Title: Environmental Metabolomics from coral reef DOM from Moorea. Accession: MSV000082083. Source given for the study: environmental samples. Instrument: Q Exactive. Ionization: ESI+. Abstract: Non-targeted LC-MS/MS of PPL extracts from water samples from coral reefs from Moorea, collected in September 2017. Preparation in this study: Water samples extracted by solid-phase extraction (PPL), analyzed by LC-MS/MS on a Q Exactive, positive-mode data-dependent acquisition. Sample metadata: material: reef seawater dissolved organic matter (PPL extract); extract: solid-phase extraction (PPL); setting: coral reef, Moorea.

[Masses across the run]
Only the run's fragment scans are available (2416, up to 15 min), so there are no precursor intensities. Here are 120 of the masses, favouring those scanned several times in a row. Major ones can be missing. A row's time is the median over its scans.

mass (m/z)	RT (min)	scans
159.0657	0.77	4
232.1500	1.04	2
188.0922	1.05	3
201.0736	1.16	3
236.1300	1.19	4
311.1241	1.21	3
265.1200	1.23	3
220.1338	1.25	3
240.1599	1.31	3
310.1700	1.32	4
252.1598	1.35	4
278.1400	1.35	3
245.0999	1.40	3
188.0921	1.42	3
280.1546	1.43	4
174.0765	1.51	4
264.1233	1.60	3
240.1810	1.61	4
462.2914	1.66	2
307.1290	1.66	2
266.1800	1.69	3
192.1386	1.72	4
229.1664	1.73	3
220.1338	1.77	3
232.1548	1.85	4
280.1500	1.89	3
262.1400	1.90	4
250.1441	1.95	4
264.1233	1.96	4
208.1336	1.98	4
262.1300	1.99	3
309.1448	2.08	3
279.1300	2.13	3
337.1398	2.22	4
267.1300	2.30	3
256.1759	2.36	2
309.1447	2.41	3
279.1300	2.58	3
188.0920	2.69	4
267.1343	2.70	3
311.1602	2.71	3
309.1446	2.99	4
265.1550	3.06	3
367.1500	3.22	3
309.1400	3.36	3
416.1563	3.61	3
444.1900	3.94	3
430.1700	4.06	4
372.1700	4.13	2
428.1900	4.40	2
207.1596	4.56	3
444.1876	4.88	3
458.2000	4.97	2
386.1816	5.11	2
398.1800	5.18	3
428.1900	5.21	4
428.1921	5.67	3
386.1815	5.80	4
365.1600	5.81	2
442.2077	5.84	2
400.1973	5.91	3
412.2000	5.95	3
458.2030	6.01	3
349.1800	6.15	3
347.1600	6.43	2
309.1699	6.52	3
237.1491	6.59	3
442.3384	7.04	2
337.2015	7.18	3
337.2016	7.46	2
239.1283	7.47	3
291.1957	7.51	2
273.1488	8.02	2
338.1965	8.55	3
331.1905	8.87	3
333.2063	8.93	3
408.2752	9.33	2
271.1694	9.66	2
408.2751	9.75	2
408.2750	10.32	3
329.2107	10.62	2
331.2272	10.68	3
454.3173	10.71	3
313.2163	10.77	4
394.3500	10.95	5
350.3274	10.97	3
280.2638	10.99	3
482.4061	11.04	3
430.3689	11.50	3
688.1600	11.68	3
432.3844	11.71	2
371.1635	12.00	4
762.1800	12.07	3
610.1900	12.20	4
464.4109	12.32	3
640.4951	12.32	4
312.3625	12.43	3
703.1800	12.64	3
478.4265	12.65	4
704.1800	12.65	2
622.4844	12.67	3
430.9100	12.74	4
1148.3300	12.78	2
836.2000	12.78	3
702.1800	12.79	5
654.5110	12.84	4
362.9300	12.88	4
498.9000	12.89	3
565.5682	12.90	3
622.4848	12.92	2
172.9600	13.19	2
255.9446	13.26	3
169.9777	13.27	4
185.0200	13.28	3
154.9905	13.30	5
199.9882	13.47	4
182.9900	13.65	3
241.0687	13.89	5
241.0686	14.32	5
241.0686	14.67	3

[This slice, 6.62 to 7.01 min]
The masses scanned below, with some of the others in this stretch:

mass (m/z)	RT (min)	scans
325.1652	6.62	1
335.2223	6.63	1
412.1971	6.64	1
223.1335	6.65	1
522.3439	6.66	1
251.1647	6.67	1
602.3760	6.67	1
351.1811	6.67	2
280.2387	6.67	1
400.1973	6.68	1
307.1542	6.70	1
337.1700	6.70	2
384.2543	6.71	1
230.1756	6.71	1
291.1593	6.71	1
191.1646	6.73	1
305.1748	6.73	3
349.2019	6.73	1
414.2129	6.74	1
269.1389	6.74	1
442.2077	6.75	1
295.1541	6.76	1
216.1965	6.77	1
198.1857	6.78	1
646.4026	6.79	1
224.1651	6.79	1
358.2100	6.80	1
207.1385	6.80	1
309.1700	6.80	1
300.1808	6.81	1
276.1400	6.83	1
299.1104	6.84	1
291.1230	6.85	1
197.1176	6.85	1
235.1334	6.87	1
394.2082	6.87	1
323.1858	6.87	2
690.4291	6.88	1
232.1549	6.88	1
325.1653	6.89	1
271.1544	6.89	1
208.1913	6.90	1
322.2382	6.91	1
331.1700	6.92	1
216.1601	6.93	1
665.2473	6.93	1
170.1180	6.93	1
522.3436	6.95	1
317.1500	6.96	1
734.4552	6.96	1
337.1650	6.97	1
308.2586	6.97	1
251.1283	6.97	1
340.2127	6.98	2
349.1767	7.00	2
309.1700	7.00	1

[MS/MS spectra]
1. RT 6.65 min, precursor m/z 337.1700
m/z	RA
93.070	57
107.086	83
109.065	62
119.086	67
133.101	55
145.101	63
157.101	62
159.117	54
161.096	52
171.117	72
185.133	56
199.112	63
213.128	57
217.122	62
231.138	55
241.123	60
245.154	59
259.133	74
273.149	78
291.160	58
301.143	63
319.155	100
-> Likely calcium adduct ion: CaC14H32NO3Cl+.

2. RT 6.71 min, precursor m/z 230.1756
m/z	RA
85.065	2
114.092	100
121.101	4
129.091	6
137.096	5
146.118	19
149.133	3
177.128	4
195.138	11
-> The ion is C12H24NO3+.
Peaks:
- 114.092: C6H12NO+
- 129.091: C7H13O2+
- 137.096: C9H13O+
- 146.118: C7H16NO2+ (loss of C5H8O)
- 177.128: C12H17O+ (loss of 2 H2O + NH3)
- 195.138: C12H19O2+ (loss of H2O + NH3)
Ranked candidates for C12H23NO3 [M+H]+:
- 6-(hexanoylamino)hexanoic acid, CCCCCC(=O)NCCCCCC(=O)O 11%
- none of these 89%

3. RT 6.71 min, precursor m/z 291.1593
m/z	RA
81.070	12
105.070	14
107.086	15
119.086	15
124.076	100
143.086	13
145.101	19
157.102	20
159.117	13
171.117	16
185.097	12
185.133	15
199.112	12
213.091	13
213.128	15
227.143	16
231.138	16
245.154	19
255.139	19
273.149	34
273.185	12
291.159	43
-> The ion is C17H23O4+.
Peaks:
- 81.070: C6H9+
- 105.070: C8H9+
- 107.086: C8H11+
- 119.086: C9H11+
- 143.086: C11H11+
- 145.101: C11H13+
- 157.102: C12H13+
- 159.117: C12H15+
- 171.117: C13H15+
- 185.097: C13H13O+
- 185.133: C14H17+
- 199.112: C14H15O+ (loss of C3H8O3)
- 213.091: C14H13O2+
- 213.128: C15H17O+ (loss of C2H6O3)
- 227.143: C16H19O+ (loss of CH2O2 + H2O)
- 231.138: C15H19O2+ (loss of C2H4O2)
- 245.154: C16H21O2+ (loss of CH2O2)
- 255.139: C17H19O2+ (loss of 2 H2O)
- 273.149: C17H21O3+ (loss of H2O)
- 291.159: C17H23O4+ (precursor)

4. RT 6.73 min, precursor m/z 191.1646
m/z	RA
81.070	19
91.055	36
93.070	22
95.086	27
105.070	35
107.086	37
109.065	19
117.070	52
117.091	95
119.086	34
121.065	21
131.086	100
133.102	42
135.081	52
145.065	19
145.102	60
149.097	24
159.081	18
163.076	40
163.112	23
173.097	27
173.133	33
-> Likely formula C10H22O3 ([M+H]+, ion C10H23O3+). Some main peaks are unassigned, so the spectrum may be mixed.

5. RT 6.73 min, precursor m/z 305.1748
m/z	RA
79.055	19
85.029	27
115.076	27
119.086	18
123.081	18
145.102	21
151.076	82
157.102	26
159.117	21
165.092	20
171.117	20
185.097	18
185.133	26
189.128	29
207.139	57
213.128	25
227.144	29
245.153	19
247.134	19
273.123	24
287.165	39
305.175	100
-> The ion is C18H25O4+.
Peaks:
- 79.055: C6H7+
- 85.029: C4H5O2+
- 115.076: C6H11O2+
- 119.086: C9H11+
- 123.081: C8H11O+
- 145.102: C11H13+
- 151.076: C9H11O2+
- 157.102: C12H13+
- 159.117: C12H15+
- 165.092: C10H13O2+
- 171.117: C13H15+
- 185.097: C13H13O+
- 185.133: C14H17+
- 189.128: C13H17O+
- 207.139: C13H19O2+ (loss of C5H6O2)
- 213.128: C15H17O+ (loss of C3H8O3)
- 227.144: C16H19O+ (loss of C2H6O3)
- 245.153: C16H21O2+ (loss of C2H4O2)
- 247.134: C15H19O3+ (loss of C3H6O)
- 287.165: C18H23O3+ (loss of H2O)
- 305.175: C18H25O4+ (precursor)

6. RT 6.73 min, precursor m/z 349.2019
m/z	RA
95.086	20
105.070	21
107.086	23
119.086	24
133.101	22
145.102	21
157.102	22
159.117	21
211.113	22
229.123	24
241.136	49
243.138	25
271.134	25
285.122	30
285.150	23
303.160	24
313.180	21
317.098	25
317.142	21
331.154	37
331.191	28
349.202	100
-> Likely formula C20H28O5 ([M+H]+, ion C20H29O5+).
Peaks:
- 95.086: C7H11+
- 105.070: C8H9+
- 107.086: C8H11+
- 119.086: C9H11+
- 133.101: C10H13+
- 145.102: C11H13+
- 157.102: C12H13+
- 159.117: C12H15+
- 229.123: C15H17O2+
- 243.138: C16H19O2+
- 271.134: C17H19O3+
- 285.150: C18H21O3+
- 303.160: C18H23O4+ (loss of C2H6O)
- 313.180: C20H25O3+ (loss of 2 H2O)
- 331.191: C20H27O4+ (loss of H2O)
- 349.202: C20H29O5+ (precursor)

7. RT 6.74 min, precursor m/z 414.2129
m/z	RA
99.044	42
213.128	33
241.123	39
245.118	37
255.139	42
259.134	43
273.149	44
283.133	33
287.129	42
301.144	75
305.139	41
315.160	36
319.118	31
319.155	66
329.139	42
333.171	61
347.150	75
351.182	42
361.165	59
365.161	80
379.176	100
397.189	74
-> Likely formula C20H28O8 ([M+NH4]+, ion C20H32NO8+).
Peaks:
- 99.044: C5H7O2+
- 213.128: C15H17O+
- 255.139: C17H19O2+
- 273.149: C17H21O3+
- 283.133: C18H19O3+
- 287.129: C17H19O4+
- 301.144: C18H21O4+
- 305.139: C17H21O5+
- 315.160: C19H23O4+
- 319.118: C17H19O6+
- 319.155: C18H23O5+
- 329.139: C19H21O5+
- 333.171: C19H25O5+
- 347.150: C19H23O6+
- 351.182: C19H27O6+ (loss of CH5NO2)
- 361.165: C20H25O6+ (loss of 2 H2O + NH3)
- 365.161: C19H25O7+
- 379.176: C20H27O7+ (loss of H2O + NH3)

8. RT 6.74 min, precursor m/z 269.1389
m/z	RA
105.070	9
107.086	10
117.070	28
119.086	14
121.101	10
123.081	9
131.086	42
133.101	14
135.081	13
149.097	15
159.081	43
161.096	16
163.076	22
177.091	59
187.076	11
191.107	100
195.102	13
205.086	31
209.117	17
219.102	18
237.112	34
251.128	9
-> Likely formula C14H20O5 ([M+H]+, ion C14H21O5+).
Peaks:
- 105.070: C8H9+
- 107.086: C8H11+
- 117.070: C9H9+
- 119.086: C9H11+
- 121.101: C9H13+
- 123.081: C8H11O+
- 131.086: C10H11+
- 133.101: C10H13+
- 135.081: C9H11O+
- 149.097: C10H13O+
- 159.081: C11H11O+
- 161.096: C11H13O+
- 163.076: C10H11O2+
- 177.091: C11H13O2+ (loss of C3H8O3)
- 187.076: C12H11O2+
- 191.107: C12H15O2+ (loss of C2H6O3)
- 195.102: C11H15O3+ (loss of C3H6O2)
- 205.086: C12H13O3+
- 209.117: C12H17O3+ (loss of C2H4O2)
- 219.102: C13H15O3+
- 237.112: C13H17O4+ (loss of CH4O)
- 251.128: C14H19O4+ (loss of H2O)

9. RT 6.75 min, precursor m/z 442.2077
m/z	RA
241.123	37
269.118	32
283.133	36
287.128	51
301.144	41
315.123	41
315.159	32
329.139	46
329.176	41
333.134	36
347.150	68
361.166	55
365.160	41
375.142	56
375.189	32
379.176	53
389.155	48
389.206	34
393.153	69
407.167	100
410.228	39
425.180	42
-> The ion is C21H32NO9+.
Peaks:
- 241.123: C16H17O2+
- 283.133: C18H19O3+
- 301.144: C18H21O4+
- 315.123: C18H19O5+
- 315.159: C19H23O4+
- 329.139: C19H21O5+
- 329.176: C20H25O4+
- 333.134: C18H21O6+
- 347.150: C19H23O6+
- 361.166: C20H25O6+
- 365.160: C19H25O7+ (loss of C2H7NO2)
- 375.189: C17H29NO8+•
- 379.176: C20H27O7+ (loss of CH5NO2)
- 389.206: C18H31NO8+•
- 425.180: C21H29O9+ (loss of NH3)

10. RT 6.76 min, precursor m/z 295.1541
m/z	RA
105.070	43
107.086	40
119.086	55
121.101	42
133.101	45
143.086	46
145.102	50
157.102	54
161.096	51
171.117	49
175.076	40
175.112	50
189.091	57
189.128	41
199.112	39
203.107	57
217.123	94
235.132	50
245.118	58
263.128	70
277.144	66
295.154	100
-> The ion is C16H23O5+.
Peaks:
- 105.070: C8H9+
- 107.086: C8H11+
- 119.086: C9H11+
- 121.101: C9H13+
- 133.101: C10H13+
- 143.086: C11H11+
- 145.102: C11H13+
- 157.102: C12H13+
- 161.096: C11H13O+
- 171.117: C13H15+
- 175.076: C11H11O2+
- 175.112: C12H15O+
- 189.091: C12H13O2+
- 189.128: C13H17O+
- 199.112: C14H15O+
- 203.107: C13H15O2+ (loss of C3H8O3)
- 217.123: C14H17O2+ (loss of C2H6O3)
- 235.132: C14H19O3+ (loss of C2H4O2)
- 245.118: C15H17O3+
- 263.128: C15H19O4+ (loss of CH4O)
- 277.144: C16H21O4+ (loss of H2O)
- 295.154: C16H23O5+ (precursor)

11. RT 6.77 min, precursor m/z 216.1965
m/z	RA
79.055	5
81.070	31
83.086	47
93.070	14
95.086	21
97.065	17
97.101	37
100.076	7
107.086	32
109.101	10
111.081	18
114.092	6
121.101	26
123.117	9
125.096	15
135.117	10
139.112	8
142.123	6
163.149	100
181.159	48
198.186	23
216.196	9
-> The ion is C12H26NO2+.
Peaks:
- 79.055: C6H7+
- 81.070: C6H9+
- 83.086: C6H11+
- 93.070: C7H9+
- 95.086: C7H11+
- 97.065: C6H9O+
- 97.101: C7H13+
- 100.076: C5H10NO+
- 107.086: C8H11+
- 109.101: C8H13+
- 111.081: C7H11O+
- 114.092: C6H12NO+
- 121.101: C9H13+
- 123.117: C9H15+
- 135.117: C10H15+
- 139.112: C9H15O+
- 142.123: C8H16NO+ (loss of C4H10O)
- 163.149: C12H19+ (loss of 2 H2O + NH3)
- 181.159: C12H21O+ (loss of H2O + NH3)
- 198.186: C12H24NO+ (loss of H2O)
- 216.196: C12H26NO2+ (precursor)

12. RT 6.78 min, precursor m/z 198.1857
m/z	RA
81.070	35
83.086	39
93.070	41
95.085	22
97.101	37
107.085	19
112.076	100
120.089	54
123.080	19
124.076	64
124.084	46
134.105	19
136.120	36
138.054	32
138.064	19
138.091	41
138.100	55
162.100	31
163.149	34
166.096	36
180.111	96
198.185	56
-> Likely formula C12H23NO ([M+H]+, ion C12H24NO+).

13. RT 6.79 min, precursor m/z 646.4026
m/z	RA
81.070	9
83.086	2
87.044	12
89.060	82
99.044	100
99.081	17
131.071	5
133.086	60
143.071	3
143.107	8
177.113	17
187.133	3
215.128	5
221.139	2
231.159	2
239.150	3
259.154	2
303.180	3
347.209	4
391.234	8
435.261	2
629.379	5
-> Likely formula C29H56O14 ([M+NH4]+, ion C29H60NO14+). Likely class: Carboxylic acids and derivatives.
Peaks:
- 81.070: C6H9+
- 87.044: C4H7O2+
- 89.060: C4H9O2+
- 99.044: C5H7O2+
- 99.081: C6H11O+
- 131.071: C6H11O3+
- 133.086: C6H13O3+
- 143.107: C8H15O2+
- 177.113: C8H17O4+
- 215.128: C11H19O4+
Ranked candidates for C29H56O14 [M+NH4]+:
- C#CCOCCOCCOCCOCCOCCOCCOCCOCCOCCOCCOCCOCCOCCO 21%
- none of these 79%

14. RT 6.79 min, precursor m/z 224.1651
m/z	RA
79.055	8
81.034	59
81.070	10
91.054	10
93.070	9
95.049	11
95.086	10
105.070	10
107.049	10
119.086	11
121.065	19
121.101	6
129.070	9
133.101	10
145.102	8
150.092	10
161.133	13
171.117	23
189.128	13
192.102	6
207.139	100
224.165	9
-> The ion is C13H22NO2+.
Peaks:
- 79.055: C6H7+
- 81.034: C5H5O+
- 81.070: C6H9+
- 91.054: C7H7+
- 93.070: C7H9+
- 95.049: C6H7O+
- 95.086: C7H11+
- 105.070: C8H9+
- 107.049: C7H7O+
- 119.086: C9H11+
- 121.065: C8H9O+
- 121.101: C9H13+
- 129.070: C10H9+
- 133.101: C10H13+ (loss of C3H9NO2)
- 145.102: C11H13+
- 150.092: C9H12NO+ (loss of C4H10O)
- 161.133: C12H17+ (loss of CH5NO2)
- 171.117: C13H15+ (loss of 2 H2O + NH3)
- 189.128: C13H17O+ (loss of H2O + NH3)
- 207.139: C13H19O2+ (loss of NH3)
- 224.165: C13H22NO2+ (precursor)

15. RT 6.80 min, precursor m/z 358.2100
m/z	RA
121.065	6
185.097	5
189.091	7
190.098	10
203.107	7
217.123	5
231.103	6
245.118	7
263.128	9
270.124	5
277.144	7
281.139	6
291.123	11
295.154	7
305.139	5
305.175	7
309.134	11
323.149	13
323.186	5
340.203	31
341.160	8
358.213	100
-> Fragments with one fitting formula: 121.065 C8H9O+. No confident formula. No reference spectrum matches.

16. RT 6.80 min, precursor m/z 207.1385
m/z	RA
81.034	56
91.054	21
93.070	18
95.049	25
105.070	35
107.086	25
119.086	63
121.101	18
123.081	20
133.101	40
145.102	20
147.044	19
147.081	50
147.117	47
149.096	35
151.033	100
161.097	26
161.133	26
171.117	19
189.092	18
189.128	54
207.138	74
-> The ion is C13H19O2+.
Peaks:
- 81.034: C5H5O+
- 91.054: C7H7+
- 93.070: C7H9+
- 95.049: C6H7O+
- 105.070: C8H9+
- 107.086: C8H11+
- 119.086: C9H11+ (loss of C4H8O2)
- 121.101: C9H13+ (loss of C4H6O2)
- 123.081: C8H11O+ (loss of C5H8O)
- 133.101: C10H13+ (loss of C3H6O2)
- 145.102: C11H13+ (loss of C2H6O2)
- 147.081: C10H11O+ (loss of C3H8O)
- 147.117: C11H15+ (loss of C2H4O2)
- 149.096: C10H13O+ (loss of C3H6O)
- 161.097: C11H13O+ (loss of C2H6O)
- 161.133: C12H17+ (loss of CH2O2)
- 171.117: C13H15+ (loss of 2 H2O)
- 189.128: C13H17O+ (loss of H2O)
- 207.138: C13H19O2+ (precursor)

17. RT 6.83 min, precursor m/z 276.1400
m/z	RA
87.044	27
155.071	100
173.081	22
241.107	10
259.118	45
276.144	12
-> No confident formula. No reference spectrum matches.

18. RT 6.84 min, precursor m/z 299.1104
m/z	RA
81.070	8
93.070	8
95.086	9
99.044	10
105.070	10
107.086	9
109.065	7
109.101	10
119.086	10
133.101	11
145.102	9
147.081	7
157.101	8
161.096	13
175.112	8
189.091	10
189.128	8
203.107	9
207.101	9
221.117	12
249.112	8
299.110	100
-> Ion formula probably C12H20NaO7+. Another ion of the same compound would help confirm this.
Peaks:
- 81.070: C6H9+
- 93.070: C7H9+
- 95.086: C7H11+
- 99.044: C5H7O2+
- 105.070: C8H9+
- 107.086: C8H11+
- 109.065: C7H9O+
- 109.101: C8H13+
- 119.086: C9H11+
- 133.101: C10H13+
- 145.102: C11H13+
- 147.081: C10H11O+
- 157.101: C12H13+
- 161.096: C11H13O+
- 207.101: C12H15O3+
- 299.110: C12H20NaO7+ (precursor)

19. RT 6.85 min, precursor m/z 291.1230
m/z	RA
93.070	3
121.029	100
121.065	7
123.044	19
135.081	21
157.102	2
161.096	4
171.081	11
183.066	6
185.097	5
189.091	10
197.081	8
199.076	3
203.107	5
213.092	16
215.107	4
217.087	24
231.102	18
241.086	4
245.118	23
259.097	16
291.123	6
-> The ion is C16H19O5+.
Peaks:
- 121.029: C7H5O2+
- 121.065: C8H9O+
- 123.044: C7H7O2+
- 135.081: C9H11O+
- 161.096: C11H13O+
- 171.081: C12H11O+
- 183.066: C9H11O4+
- 185.097: C13H13O+
- 189.091: C12H13O2+
- 197.081: C10H13O4+ (loss of C6H6O)
- 203.107: C13H15O2+ (loss of C3H4O3)
- 213.092: C14H13O2+ (loss of C2H6O3)
- 217.087: C13H13O3+ (loss of C3H6O2)
- 231.102: C14H15O3+ (loss of C2H4O2)
- 241.086: C15H13O3+
- 245.118: C15H17O3+ (loss of CH2O2)
- 259.097: C15H15O4+ (loss of CH4O)
- 291.123: C16H19O5+ (precursor)

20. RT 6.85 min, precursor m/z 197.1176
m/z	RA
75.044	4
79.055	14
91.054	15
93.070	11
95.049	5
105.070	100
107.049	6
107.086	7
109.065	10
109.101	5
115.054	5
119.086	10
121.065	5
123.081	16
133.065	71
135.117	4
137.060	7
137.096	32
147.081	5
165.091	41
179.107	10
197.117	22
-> The ion is C11H17O3+.
Peaks:
- 75.044: C3H7O2+
- 79.055: C6H7+
- 91.054: C7H7+
- 93.070: C7H9+
- 95.049: C6H7O+
- 105.070: C8H9+ (loss of C3H8O3)
- 107.049: C7H7O+ (loss of C4H10O2)
- 107.086: C8H11+ (loss of C3H6O3)
- 109.065: C7H9O+ (loss of C4H8O2)
- 109.101: C8H13+ (loss of C3H4O3)
- 115.054: C9H7+
- 119.086: C9H11+ (loss of C2H6O3)
- 121.065: C8H9O+ (loss of C3H8O2)
- 123.081: C8H11O+ (loss of C3H6O2)
- 133.065: C9H9O+
- 135.117: C10H15+ (loss of CH2O3)
- 137.060: C8H9O2+ (loss of C3H8O)
- 137.096: C9H13O+ (loss of C2H4O2)
- 147.081: C10H11O+
- 165.091: C10H13O2+ (loss of CH4O)
- 179.107: C11H15O2+ (loss of H2O)
- 197.117: C11H17O3+ (precursor)

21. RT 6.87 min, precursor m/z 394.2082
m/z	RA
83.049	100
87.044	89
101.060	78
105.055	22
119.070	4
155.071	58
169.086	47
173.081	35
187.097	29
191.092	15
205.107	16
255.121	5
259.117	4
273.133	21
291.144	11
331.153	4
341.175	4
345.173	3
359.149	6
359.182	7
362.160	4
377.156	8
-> Likely formula C17H28O9 ([M+NH4]+, ion C17H32NO9+). Likely class: Carboxylic acids and derivatives.
Peaks:
- 83.049: C5H7O+
- 87.044: C4H7O2+
- 101.060: C5H9O2+
- 105.055: C4H9O3+
- 155.071: C8H11O3+
- 169.086: C9H13O3+
- 173.081: C8H13O4+
- 187.097: C9H15O4+
- 191.092: C8H15O5+
- 205.107: C9H17O5+
- 273.133: C13H21O6+
- 291.144: C13H23O7+
Ranked candidates for C17H28O9 [M+NH4]+:
- CCC(O)CC(=O)OC(C)CC(=O)OC(C)CC(=O)OC(C)CC(=O)O (in silico) 9%
- COC(=O)CC(C)OC(=O)CC(C)OC(=O)CC(C)OC(=O)CC(C)O (in silico) 3%
- none of these 88%

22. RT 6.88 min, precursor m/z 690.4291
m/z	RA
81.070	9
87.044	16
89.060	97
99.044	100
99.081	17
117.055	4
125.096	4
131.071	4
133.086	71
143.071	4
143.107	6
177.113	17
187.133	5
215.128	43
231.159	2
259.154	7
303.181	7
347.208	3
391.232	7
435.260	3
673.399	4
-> Likely formula C31H60O15 ([M+NH4]+, ion C31H64NO15+). Likely class: Organooxygen compounds.
Peaks:
- 81.070: C6H9+
- 87.044: C4H7O2+
- 89.060: C4H9O2+
- 99.044: C5H7O2+
- 99.081: C6H11O+
- 133.086: C6H13O3+
- 143.107: C8H15O2+
- 177.113: C8H17O4+
- 187.133: C10H19O3+
- 215.128: C11H19O4+
- 259.154: C13H23O5+
- 303.181: C15H27O6+
Ranked candidates for C31H60O15 [M+NH4]+:
- C#CCOCCOCCOCCOCCOCCOCCOCCOCCOCCOCCOCCOCCOCCOCCO 19%
- C=CC(=O)OCCOCCOCCOCCOCCOCCOCCOCCOCCOCCOCCOCCOCCOCC 6%
- none of these 75%

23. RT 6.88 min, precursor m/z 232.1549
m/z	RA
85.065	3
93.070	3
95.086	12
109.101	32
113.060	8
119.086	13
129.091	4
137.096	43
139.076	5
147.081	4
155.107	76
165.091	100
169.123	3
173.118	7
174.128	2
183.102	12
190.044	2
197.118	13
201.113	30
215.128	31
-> The ion is C11H22NO4+.
Peaks:
- 95.086: C7H11+
- 109.101: C8H13+
- 113.060: C6H9O2+
- 119.086: C9H11+
- 129.091: C7H13O2+
- 137.096: C9H13O+
- 139.076: C8H11O2+
- 147.081: C10H11O+
- 155.107: C9H15O2+ (loss of C2H7NO2)
- 165.091: C10H13O2+
- 173.118: C9H17O3+ (loss of C2H5NO)
- 183.102: C10H15O3+
- 197.118: C11H17O3+ (loss of H2O + NH3)
- 201.113: C10H17O4+ (loss of CH5N)
- 215.128: C11H19O4+ (loss of NH3)

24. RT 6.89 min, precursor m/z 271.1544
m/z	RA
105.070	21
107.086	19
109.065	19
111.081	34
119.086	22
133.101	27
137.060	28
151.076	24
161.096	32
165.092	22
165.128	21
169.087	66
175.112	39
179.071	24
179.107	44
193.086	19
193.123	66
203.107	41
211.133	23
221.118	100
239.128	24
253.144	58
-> The ion is C14H23O5+.
Peaks:
- 105.070: C8H9+
- 107.086: C8H11+
- 109.065: C7H9O+
- 111.081: C7H11O+
- 119.086: C9H11+
- 133.101: C10H13+
- 137.060: C8H9O2+
- 151.076: C9H11O2+
- 161.096: C11H13O+
- 165.092: C10H13O2+
- 165.128: C11H17O+
- 169.087: C9H13O3+
- 175.112: C12H15O+
- 179.107: C11H15O2+ (loss of C3H8O3)
- 193.086: C11H13O3+
- 193.123: C12H17O2+ (loss of C2H6O3)
- 203.107: C13H15O2+
- 211.133: C12H19O3+ (loss of C2H4O2)
- 221.118: C13H17O3+
- 239.128: C13H19O4+ (loss of CH4O)
- 253.144: C14H21O4+ (loss of H2O)

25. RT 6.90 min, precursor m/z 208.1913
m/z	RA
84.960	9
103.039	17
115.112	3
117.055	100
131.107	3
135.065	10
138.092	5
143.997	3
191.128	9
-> Ion formula probably C10H26NO3+. Another ion of the same compound would help confirm this. Some main peaks are unassigned, so the spectrum may be mixed.

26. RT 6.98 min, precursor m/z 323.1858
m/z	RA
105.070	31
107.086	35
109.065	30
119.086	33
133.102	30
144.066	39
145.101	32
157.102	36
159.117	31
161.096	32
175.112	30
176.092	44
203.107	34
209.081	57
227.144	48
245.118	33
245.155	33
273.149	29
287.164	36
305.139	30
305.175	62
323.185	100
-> The ion is C18H27O5+.
Peaks:
- 105.070: C8H9+
- 107.086: C8H11+
- 109.065: C7H9O+
- 119.086: C9H11+
- 133.102: C10H13+
- 145.101: C11H13+
- 157.102: C12H13+
- 159.117: C12H15+
- 161.096: C11H13O+
- 175.112: C12H15O+
- 203.107: C13H15O2+
- 209.081: C11H13O4+
- 227.144: C16H19O+
- 245.118: C15H17O3+
- 245.155: C16H21O2+ (loss of C2H6O3)
- 273.149: C17H21O3+
- 287.164: C18H23O3+ (loss of 2 H2O)
- 305.175: C18H25O4+ (loss of H2O)
- 323.185: C18H27O5+ (precursor)

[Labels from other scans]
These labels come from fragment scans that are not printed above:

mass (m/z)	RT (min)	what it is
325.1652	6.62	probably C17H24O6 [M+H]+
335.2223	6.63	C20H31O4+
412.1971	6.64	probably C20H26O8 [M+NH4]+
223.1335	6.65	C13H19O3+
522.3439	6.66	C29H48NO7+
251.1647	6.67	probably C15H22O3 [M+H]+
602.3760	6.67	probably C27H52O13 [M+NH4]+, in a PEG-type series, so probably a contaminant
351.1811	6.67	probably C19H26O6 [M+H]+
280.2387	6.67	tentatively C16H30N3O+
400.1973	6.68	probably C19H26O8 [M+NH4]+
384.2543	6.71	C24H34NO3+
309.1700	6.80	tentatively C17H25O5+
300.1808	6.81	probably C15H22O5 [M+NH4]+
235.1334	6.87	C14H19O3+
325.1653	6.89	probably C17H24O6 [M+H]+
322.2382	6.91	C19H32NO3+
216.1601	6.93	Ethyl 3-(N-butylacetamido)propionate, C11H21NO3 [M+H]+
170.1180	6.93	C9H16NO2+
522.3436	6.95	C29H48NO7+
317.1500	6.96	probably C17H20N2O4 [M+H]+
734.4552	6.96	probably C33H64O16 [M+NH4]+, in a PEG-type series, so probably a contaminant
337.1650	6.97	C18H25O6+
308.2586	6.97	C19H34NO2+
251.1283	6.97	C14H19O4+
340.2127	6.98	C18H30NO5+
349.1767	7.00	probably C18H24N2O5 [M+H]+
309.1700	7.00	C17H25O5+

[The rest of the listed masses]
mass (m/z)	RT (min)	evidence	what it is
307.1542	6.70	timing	probably [M+H-H2O]+ of the molecule that gives 325.1652 (C17H24O6)
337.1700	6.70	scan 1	probably a calcium adduct ion
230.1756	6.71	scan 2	C12H24NO3+
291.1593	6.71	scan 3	C17H23O4+
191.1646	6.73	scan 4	probably C10H22O3 [M+H]+ (the spectrum may be mixed)
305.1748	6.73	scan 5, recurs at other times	C18H25O4+ (perhaps background, or a peak's tail)
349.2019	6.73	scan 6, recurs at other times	probably C20H28O5 [M+H]+ (perhaps background, or a peak's tail)
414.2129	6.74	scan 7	probably C20H28O8 [M+NH4]+
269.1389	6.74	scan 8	probably C14H20O5 [M+H]+
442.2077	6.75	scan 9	C21H32NO9+
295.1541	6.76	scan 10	C16H23O5+
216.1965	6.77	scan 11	C12H26NO2+
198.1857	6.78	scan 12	probably C12H23NO [M+H]+
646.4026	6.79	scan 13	probably C29H56O14 [M+NH4]+, in a PEG-type series, so probably a contaminant
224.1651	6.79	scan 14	C13H22NO2+
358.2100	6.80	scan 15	unlabelled
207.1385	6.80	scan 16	C13H19O2+
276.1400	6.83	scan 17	unlabelled
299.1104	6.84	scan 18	tentatively C12H20NaO7+
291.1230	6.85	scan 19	C16H19O5+
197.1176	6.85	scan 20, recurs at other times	C11H17O3+ (perhaps background, or a peak's tail)
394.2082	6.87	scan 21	probably C17H28O9 [M+NH4]+
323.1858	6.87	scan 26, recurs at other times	C18H27O5+ (perhaps background, or a peak's tail)
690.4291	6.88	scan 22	probably C31H60O15 [M+NH4]+, in a PEG-type series, so probably a contaminant
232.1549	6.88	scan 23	C11H22NO4+
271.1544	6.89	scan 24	C14H23O5+
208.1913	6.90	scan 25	tentatively C10H26NO3+ (the spectrum may be mixed)
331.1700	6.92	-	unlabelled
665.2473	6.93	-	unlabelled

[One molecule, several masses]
- At 6.62 min, 2 masses probably come from one molecule, C17H24O6: 325.1652 [M+H]+ and 307.1542 [M+H-H2O]+.